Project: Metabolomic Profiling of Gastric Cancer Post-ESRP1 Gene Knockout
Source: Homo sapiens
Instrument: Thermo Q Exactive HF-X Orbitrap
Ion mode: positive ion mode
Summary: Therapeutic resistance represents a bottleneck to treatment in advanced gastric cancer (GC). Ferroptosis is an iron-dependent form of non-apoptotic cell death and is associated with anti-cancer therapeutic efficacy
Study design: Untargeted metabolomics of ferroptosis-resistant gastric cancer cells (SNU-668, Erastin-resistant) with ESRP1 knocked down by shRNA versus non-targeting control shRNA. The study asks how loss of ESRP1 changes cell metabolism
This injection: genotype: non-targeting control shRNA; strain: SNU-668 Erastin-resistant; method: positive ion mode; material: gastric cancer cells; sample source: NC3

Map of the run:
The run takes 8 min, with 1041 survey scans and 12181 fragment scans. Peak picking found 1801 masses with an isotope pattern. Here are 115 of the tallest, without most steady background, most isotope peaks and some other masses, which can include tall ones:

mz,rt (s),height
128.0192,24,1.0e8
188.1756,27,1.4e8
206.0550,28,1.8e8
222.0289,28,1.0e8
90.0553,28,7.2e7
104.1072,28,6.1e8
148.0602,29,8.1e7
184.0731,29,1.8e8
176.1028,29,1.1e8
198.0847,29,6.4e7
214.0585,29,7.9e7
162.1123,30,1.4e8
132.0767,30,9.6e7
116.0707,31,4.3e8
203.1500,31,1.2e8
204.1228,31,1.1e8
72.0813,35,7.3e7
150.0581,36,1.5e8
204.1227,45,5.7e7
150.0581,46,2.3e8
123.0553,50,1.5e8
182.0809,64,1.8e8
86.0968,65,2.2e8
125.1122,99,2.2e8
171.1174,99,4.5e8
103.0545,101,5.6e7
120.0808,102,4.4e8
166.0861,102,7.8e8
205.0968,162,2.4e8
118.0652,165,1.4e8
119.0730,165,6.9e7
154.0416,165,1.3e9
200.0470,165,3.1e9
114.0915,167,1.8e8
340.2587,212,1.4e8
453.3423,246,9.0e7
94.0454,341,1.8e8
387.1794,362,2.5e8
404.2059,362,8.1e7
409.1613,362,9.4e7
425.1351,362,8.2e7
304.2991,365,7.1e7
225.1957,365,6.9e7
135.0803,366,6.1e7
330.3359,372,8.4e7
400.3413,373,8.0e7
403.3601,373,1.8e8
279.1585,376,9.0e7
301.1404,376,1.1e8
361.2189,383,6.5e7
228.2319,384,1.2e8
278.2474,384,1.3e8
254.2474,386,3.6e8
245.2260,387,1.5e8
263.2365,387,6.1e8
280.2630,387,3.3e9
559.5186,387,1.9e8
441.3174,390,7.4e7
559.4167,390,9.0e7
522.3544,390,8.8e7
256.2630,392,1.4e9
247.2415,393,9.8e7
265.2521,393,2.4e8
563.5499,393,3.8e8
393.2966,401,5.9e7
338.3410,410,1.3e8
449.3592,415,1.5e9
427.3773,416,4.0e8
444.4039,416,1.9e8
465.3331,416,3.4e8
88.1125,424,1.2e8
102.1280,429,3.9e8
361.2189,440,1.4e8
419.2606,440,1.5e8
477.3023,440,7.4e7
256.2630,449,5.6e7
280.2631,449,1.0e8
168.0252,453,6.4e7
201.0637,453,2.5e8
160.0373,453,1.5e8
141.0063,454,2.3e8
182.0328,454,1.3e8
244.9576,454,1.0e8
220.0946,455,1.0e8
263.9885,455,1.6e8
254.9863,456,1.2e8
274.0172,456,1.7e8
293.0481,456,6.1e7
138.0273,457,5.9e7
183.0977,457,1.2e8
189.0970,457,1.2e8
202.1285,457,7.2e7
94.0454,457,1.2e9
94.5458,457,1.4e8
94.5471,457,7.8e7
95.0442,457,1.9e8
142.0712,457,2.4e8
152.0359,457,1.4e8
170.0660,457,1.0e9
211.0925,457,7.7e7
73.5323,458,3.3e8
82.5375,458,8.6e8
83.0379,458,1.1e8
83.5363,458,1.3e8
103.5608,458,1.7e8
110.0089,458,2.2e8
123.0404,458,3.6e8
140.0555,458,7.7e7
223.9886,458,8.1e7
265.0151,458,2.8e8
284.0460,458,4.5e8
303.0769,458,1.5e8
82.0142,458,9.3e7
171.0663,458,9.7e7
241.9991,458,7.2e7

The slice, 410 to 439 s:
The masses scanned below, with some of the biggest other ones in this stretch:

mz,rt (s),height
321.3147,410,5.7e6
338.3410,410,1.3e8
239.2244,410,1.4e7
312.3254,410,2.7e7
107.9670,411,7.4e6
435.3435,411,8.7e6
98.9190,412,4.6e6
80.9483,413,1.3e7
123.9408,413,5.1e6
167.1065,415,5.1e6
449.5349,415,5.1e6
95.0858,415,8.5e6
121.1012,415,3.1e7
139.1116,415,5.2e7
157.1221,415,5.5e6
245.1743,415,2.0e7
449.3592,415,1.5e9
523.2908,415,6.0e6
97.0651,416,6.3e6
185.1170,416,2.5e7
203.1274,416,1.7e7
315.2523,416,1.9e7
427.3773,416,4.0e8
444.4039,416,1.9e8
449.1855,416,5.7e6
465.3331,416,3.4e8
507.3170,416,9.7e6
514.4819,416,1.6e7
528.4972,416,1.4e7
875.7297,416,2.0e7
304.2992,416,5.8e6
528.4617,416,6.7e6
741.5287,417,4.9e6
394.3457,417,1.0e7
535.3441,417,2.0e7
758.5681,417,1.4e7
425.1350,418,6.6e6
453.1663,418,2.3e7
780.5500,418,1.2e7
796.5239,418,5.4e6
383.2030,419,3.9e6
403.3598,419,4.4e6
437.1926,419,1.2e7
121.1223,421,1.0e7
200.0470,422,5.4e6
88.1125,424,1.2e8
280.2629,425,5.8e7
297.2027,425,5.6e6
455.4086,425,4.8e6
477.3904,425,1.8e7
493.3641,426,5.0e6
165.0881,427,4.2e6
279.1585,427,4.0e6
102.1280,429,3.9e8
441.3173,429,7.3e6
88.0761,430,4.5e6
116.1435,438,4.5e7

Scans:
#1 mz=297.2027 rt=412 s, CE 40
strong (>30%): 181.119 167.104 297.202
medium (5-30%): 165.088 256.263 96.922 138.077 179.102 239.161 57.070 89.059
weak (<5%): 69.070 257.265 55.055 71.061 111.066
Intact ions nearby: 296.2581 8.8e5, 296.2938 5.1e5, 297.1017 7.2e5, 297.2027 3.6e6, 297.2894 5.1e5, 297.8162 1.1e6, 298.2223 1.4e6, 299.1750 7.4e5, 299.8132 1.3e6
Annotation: By mass alone: 138.077 C5H8N5+, 89.059 C4H9O2+, 57.070 C4H9+. Tentative formulas, best first: C13H25N6O2+, score 0.25. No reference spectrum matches.

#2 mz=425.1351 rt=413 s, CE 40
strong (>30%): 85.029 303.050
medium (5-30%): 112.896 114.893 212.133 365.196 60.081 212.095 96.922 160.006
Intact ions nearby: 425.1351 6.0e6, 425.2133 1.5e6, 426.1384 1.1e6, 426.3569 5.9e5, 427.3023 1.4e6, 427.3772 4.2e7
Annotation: Ion formula probably C22H26KO6+. Another ion of the same compound would help confirm this.

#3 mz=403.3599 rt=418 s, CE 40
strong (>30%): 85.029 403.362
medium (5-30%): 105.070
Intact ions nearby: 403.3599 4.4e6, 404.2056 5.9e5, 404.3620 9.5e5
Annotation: By mass alone: 105.070 C8H9+, 85.029 C4H5O2+. Tentative formulas, best first: C24H51O2S+, score 0.11. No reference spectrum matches.

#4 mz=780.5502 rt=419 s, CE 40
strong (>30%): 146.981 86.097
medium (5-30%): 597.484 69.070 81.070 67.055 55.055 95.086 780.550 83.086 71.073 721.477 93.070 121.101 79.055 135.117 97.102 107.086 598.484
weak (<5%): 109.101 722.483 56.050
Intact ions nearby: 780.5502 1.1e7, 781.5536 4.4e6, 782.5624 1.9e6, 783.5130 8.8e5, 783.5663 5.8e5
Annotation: Likely formula C42H80NO8P ([M+Na]+, ion C42H80NNaO8P+). (p = 0.80).
Assigned peaks: 780.550 C42H80NNaO8P+ precursor; 721.477 C39H71NaO8P+ loss of C3H9N; 146.981 C2H5NaO4P+; 135.117 C10H15+; 121.101 C9H13+; 109.101 C8H13+; 107.086 C8H11+; 97.102 C7H13+; 95.086 C7H11+; 93.070 C7H9+; 86.097 C5H12N+; 83.086 C6H11+; 81.070 C6H9+; 79.055 C6H7+; 69.070 C5H9+; 67.055 C5H7+; 56.050 C3H6N+; 55.055 C4H7+

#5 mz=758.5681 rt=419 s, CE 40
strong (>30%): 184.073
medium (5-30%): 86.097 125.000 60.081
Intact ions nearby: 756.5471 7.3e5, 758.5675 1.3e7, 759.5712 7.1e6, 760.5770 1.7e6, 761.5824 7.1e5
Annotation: Appears at about the same time as scan 4, and the two masses fit one molecule, C42H80NO8P, as [M+Na]+ there and [M+H]+ here. Lipid: PC 34:2 (C42H80NO8P, [M+H]+).
Assigned peaks: 184.073 C5H15NO4P+; 125.000 C2H6O4P+; 86.097 C5H12N+; 60.081 C3H10N+

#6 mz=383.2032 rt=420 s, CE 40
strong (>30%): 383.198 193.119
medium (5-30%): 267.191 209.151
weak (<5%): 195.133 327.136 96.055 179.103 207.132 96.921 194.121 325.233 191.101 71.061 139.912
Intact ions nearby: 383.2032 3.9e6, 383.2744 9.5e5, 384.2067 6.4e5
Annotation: By mass alone: 96.055 C4H6N3+, 71.061 C3H7N2+. No confident formula. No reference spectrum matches.

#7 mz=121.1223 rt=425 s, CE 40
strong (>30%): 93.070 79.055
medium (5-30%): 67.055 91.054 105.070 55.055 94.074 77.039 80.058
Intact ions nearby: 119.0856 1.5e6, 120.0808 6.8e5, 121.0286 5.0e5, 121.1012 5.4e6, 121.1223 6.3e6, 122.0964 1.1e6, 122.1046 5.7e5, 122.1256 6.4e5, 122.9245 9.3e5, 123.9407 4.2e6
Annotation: No confident formula. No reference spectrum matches.

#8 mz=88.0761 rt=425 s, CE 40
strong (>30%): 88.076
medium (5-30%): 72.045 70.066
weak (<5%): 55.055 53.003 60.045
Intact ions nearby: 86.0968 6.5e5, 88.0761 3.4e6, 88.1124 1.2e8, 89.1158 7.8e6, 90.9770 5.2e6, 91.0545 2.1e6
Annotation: Likely formula C4H9NO ([M+H]+, ion C4H10NO+). (p = 0.88) The spectrum may be mixed.
Structure candidates for C4H9NO [M+H]+, most likely first: Butyramide, CCCC(N)=O (18%); Dimethylacetamide, CC(=O)N(C)C (15%); Isobutyramide, CC(C)C(N)=O (6%); 3-aminobut-3-en-1-ol, C=C(N)CCO (6%); something else (55%)
Assigned peaks: 88.076 C4H10NO+ precursor; 72.045 C3H6NO+ loss of CH4; 70.066 C4H8N+ loss of H2O; 60.045 C2H6NO+ loss of C2H4

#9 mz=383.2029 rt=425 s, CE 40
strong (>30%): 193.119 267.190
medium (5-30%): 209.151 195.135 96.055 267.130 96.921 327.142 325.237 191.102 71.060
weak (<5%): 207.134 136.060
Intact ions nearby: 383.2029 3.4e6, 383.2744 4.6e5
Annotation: By mass alone: 96.055 C4H6N3+, 71.060 C3H7N2+. No confident formula. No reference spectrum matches.

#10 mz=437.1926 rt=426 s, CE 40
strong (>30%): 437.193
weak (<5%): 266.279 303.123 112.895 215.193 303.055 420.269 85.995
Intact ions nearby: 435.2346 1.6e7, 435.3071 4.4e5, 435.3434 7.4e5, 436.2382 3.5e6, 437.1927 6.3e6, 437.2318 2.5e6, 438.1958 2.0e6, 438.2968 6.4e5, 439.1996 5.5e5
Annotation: The ion is C24H30NaO6+. Another ion of the same compound would help confirm this.

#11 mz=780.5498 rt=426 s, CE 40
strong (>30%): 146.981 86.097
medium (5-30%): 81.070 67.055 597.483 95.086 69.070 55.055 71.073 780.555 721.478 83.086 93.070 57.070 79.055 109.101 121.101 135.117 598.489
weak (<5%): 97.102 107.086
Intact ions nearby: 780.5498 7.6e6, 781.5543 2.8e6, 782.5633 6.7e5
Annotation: Appears at about the same time as scan 5, and together they fit one molecule, C42H80NO8P, as [M+H]+ there and [M+Na]+ here. So this ion is probably C42H80NNaO8P+.
Assigned peaks: 780.555 C42H80NNaO8P+ precursor; 721.478 C39H71NaO8P+ loss of C3H9N; 146.981 C2H5NaO4P+; 135.117 C10H15+; 121.101 C9H13+; 109.101 C8H13+; 107.086 C8H11+; 97.102 C7H13+; 95.086 C7H11+; 93.070 C7H9+; 86.097 C5H12N+; 83.086 C6H11+; 81.070 C6H9+; 79.055 C6H7+; 69.070 C5H9+; 67.055 C5H7+; 57.070 C4H9+; 55.055 C4H7+

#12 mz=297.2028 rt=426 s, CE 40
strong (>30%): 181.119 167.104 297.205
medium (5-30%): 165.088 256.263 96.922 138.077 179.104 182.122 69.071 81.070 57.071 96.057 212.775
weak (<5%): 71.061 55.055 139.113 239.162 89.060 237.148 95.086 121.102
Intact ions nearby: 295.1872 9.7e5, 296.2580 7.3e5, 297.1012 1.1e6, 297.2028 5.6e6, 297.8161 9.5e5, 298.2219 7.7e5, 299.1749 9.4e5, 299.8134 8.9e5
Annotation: By mass alone: 138.077 C5H8N5+, 81.070 C6H9+. Tentative formulas, best first: C13H25N6O2+, score 0.26. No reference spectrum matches.

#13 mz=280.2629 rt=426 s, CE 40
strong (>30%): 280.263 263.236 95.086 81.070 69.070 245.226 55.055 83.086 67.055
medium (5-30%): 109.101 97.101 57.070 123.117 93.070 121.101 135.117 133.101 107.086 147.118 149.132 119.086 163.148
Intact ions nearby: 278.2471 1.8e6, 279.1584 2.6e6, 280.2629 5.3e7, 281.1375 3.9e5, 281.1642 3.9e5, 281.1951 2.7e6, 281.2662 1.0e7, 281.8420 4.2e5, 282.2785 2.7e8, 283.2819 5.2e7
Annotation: The ion is C18H34NO+. (p = 1.00).
Assigned peaks: 280.263 C18H34NO+ precursor; 245.226 C18H29+ loss of H2O + NH3; 163.148 C12H19+; 149.132 C11H17+; 147.118 C11H15+; 135.117 C10H15+; 133.101 C10H13+; 123.117 C9H15+; 121.101 C9H13+; 119.086 C9H11+; 109.101 C8H13+; 107.086 C8H11+; 97.101 C7H13+; 95.086 C7H11+; 93.070 C7H9+; 83.086 C6H11+; 81.070 C6H9+; 69.070 C5H9+; 67.055 C5H7+; 57.070 C4H9+; 55.055 C4H7+

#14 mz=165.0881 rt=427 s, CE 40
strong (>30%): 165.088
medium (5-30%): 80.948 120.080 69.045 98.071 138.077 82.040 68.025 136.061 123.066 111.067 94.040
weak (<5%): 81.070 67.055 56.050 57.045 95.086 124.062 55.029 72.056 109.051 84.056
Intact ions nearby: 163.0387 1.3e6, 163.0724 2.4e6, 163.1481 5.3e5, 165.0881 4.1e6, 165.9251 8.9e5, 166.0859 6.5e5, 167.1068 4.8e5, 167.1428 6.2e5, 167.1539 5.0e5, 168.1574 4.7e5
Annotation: Ion formula probably C6H9N6+. This spectrum alone may not be enough to confirm it. (p = 0.83).
Assigned peaks: 165.088 C6H9N6+ precursor; 138.077 C5H8N5+ loss of HCN; 136.061 C5H6N5+ loss of CH3N; 123.066 C5H7N4+ loss of CH2N2; 111.067 C4H7N4+ loss of C2H2N2; 109.051 C4H5N4+ loss of C2H4N2; 98.071 C4H8N3+ loss of C2HN3; 94.040 C4H4N3+ loss of C2H5N3; 84.056 C3H6N3+ loss of C3H3N3; 82.040 C3H4N3+ loss of C3H5N3; 69.045 C3H5N2+ loss of C3H4N4; 57.045 C2H5N2+; 56.050 C3H6N+; 55.029 C2H3N2+

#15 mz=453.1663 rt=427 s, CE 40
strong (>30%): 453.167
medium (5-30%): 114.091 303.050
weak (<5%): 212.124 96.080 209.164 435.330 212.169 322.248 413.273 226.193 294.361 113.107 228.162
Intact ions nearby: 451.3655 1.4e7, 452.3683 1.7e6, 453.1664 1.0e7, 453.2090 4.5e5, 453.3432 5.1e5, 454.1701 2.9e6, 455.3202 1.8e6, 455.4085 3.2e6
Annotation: Ion formula probably C24H30KO6+. Another ion of the same compound would help confirm this.

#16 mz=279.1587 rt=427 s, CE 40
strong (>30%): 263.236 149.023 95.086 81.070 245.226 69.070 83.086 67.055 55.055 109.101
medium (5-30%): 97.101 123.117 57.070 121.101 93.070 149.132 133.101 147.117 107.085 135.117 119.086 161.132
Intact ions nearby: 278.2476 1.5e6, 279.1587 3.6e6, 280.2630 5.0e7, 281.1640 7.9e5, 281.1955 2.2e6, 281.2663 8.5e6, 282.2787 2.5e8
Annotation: Likely formula C16H22O4 ([M+H]+, ion C16H23O4+). (p = 0.98). Class: Benzene and substituted derivatives.
Assigned peaks: 149.132 C11H17+; 149.023 C8H5O3+; 147.117 C11H15+; 135.117 C10H15+; 133.101 C10H13+; 123.117 C9H15+; 121.101 C9H13+; 119.086 C9H11+; 109.101 C8H13+; 107.085 C8H11+; 97.101 C7H13+; 95.086 C7H11+; 93.070 C7H9+; 83.086 C6H11+; 81.070 C6H9+; 69.070 C5H9+; 67.055 C5H7+; 57.070 C4H9+; 55.055 C4H7+

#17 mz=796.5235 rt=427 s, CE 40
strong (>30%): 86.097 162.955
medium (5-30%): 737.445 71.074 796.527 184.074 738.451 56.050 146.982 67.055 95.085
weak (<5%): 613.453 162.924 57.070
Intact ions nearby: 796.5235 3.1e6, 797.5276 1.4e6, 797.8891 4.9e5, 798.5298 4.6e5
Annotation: Elutes with scan 5, and the two masses fit one molecule, C42H80NO8P, as [M+H]+ there and [M+K]+ here. Likely the lipid PC 34:2 (C42H80NO8P, [M+K]+). Another ion of the same compound would help confirm this. (p = 0.89).
Assigned peaks: 796.527 C42H80KNO8P+ precursor; 162.955 C2H5KO4P+; 95.085 C7H11+; 86.097 C5H12N+; 67.055 C5H7+; 57.070 C4H9+; 56.050 C3H6N+

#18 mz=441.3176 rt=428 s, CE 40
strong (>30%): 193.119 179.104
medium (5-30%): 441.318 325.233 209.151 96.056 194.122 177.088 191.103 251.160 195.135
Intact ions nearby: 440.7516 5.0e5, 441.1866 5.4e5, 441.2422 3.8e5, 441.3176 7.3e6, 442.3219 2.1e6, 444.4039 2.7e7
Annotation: By mass alone: 96.056 C4H6N3+. Tentative formulas, best first: C21H41N6O4+, score 0.10. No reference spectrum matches.

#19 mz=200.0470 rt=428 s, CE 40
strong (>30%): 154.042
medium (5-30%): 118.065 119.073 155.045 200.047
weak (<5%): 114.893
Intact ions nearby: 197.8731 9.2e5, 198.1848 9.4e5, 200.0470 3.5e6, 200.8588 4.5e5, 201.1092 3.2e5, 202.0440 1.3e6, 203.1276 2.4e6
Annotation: Likely Fenclonine, NC(Cc1ccc(Cl)cc1)C(=O)O or a close isomer (C9H10ClNO2, [M+H]+). (p = 0.77). Class: Carboxylic acids and derivatives.
Structure candidates for C9H10ClNO2 [M+H]+, most likely first: Fenclonine, NC(Cc1ccc(Cl)cc1)C(=O)O (46%); something else (54%)
Assigned peaks: 200.047 C9H11ClNO2+ precursor; 154.042 C8H9ClN+ loss of CH2O2; 118.065 C8H8N+ loss of CH3ClO2

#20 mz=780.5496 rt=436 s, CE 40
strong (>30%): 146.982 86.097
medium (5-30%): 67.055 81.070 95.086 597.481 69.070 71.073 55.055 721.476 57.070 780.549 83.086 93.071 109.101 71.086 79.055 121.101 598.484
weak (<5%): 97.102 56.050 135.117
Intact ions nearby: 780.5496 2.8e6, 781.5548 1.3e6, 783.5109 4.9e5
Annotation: This mass peaks at the same time as that of scan 5, and the two masses fit one molecule, C42H80NO8P, as [M+H]+ there and [M+Na]+ here. That would make the ion C42H80NNaO8P+.
Assigned peaks: 780.549 C42H80NNaO8P+ precursor; 146.982 C2H5NaO4P+; 135.117 C10H15+; 121.101 C9H13+; 109.101 C8H13+; 97.102 C7H13+; 95.086 C7H11+; 93.071 C7H9+; 86.097 C5H12N+; 83.086 C6H11+; 81.070 C6H9+; 79.055 C6H7+; 71.086 C5H11+; 69.070 C5H9+; 67.055 C5H7+; 57.070 C4H9+; 56.050 C3H6N+; 55.055 C4H7+

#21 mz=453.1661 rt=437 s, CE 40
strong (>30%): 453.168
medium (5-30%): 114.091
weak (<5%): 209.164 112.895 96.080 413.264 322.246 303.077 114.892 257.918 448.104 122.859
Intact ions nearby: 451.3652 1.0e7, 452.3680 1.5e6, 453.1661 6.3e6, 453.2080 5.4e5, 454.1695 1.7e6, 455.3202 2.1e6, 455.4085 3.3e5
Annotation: Ion formula probably C24H30KO6+. Another ion of the same compound would help confirm this.

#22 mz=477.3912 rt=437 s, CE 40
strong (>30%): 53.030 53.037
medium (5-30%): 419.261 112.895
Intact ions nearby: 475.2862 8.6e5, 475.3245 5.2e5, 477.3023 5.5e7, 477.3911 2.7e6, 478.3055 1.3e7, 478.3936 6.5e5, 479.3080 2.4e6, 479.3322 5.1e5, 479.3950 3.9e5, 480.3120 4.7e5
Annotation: Ion formula probably C28H54NaO4+. Another ion of the same compound would help confirm this. The spectrum may be mixed.

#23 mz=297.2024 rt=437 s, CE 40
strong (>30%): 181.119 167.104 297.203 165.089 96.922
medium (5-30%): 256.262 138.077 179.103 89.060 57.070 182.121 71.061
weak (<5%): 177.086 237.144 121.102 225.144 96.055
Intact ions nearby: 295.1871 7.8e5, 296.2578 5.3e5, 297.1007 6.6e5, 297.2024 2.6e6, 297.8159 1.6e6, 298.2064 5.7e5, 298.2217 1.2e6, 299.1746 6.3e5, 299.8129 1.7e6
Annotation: By mass alone: 138.077 C5H8N5+, 89.060 C4H9O2+, 71.061 C3H7N2+, 57.070 C4H9+. Tentative formulas, best first: C13H25N6O2+, score 0.10. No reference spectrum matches.

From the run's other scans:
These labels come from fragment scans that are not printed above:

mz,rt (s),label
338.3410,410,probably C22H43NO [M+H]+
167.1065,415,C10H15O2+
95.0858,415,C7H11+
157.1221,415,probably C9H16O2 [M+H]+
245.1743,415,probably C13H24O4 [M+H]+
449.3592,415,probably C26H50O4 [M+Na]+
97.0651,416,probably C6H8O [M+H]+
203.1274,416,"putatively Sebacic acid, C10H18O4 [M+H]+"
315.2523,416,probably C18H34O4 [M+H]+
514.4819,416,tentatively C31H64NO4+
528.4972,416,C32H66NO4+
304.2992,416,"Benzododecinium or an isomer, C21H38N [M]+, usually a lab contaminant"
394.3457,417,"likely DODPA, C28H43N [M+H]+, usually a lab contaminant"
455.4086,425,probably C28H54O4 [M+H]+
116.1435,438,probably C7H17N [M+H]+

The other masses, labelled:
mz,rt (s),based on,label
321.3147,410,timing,probably [M+H-NH3]+ of the molecule that gives 338.3410 (C22H43NO)
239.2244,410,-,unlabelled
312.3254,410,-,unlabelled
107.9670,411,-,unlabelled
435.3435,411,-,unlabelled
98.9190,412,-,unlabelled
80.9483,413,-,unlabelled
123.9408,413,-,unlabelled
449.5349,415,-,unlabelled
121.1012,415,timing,probably [M+H-2H2O]+ of the molecule that gives 157.1221 (C9H16O2)
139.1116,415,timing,probably [M+H-H2O]+ of the molecule that gives 157.1221 (C9H16O2)
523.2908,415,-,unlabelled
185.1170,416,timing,probably [M+H-H2O]+ of the molecule that gives 203.1274 (putatively Sebacic acid)
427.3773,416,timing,probably [M+H]+ of the molecule that gives 449.3592 (C26H50O4)
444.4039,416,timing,probably [M+NH4]+ of the molecule that gives 449.3592 (C26H50O4)
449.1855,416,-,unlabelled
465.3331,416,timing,probably [M+K]+ of the molecule that gives 449.3592 (C26H50O4)
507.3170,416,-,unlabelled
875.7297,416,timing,probably [2M+Na]+ of the molecule that gives 449.3592 (C26H50O4)
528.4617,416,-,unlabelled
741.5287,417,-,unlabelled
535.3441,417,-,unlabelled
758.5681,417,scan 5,"PC 34:2, C42H80NO8P [M+H]+"
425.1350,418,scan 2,tentatively C22H26KO6+
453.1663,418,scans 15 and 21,tentatively C24H30KO6+
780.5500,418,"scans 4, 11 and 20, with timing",probably [M+Na]+ of the molecule that gives 758.5681 (PC 34:2)
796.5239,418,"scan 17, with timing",probably [M+K]+ of the molecule that gives 758.5681 (PC 34:2)
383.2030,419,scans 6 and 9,unlabelled
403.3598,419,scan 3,unlabelled
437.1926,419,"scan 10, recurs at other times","probably C24H30NaO6+ (perhaps background, or a peak's tail)"
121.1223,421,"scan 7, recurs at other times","unlabelled (perhaps background, or a peak's tail)"
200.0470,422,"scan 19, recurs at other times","likely Fenclonine or an isomer, C9H10ClNO2 [M+H]+, often an added standard (perhaps background, or a peak's tail)"
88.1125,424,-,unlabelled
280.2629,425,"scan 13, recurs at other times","C18H34NO+ (perhaps background, or a peak's tail)"
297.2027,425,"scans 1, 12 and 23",unlabelled
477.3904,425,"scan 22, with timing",probably [M+Na]+ of the molecule that gives 455.4086 (C28H54O4)
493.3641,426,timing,probably [M+K]+ of the molecule that gives 455.4086 (C28H54O4)
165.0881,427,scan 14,tentatively C6H9N6+
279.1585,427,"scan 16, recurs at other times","probably C16H22O4 [M+H]+ (perhaps background, or a peak's tail)"
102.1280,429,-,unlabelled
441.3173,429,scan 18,unlabelled
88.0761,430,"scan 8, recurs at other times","probably C4H9NO [M+H]+ (the spectrum may be mixed) (perhaps background, or a peak's tail)"

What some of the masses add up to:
- At 410 s, 2 masses probably come from one molecule, C22H43NO: 338.3410 [M+H]+ and 321.3147 [M+H-NH3]+.
- At 415 s, 5 masses probably come from one molecule, C26H50O4: 449.3592 [M+Na]+, 427.3773 [M+H]+, 444.4039 [M+NH4]+, 465.3331 [M+K]+ and 875.7297 [2M+Na]+.
- At 415 s, 3 masses probably come from one molecule, C9H16O2: 157.1221 [M+H]+, 139.1116 [M+H-H2O]+ and 121.1012 [M+H-2H2O]+.
- At 416 s, 2 masses probably come from one molecule, putatively Sebacic acid (C10H18O4): 203.1274 [M+H]+ and 185.1170 [M+H-H2O]+.
- At 417 s, 3 masses probably come from one molecule, PC 34:2 (C42H80NO8P): 758.5681 [M+H]+, 780.5500 [M+Na]+ and 796.5239 [M+K]+.
- At 425 s, 3 masses probably come from one molecule, C28H54O4: 455.4086 [M+H]+, 477.3904 [M+Na]+ and 493.3641 [M+K]+.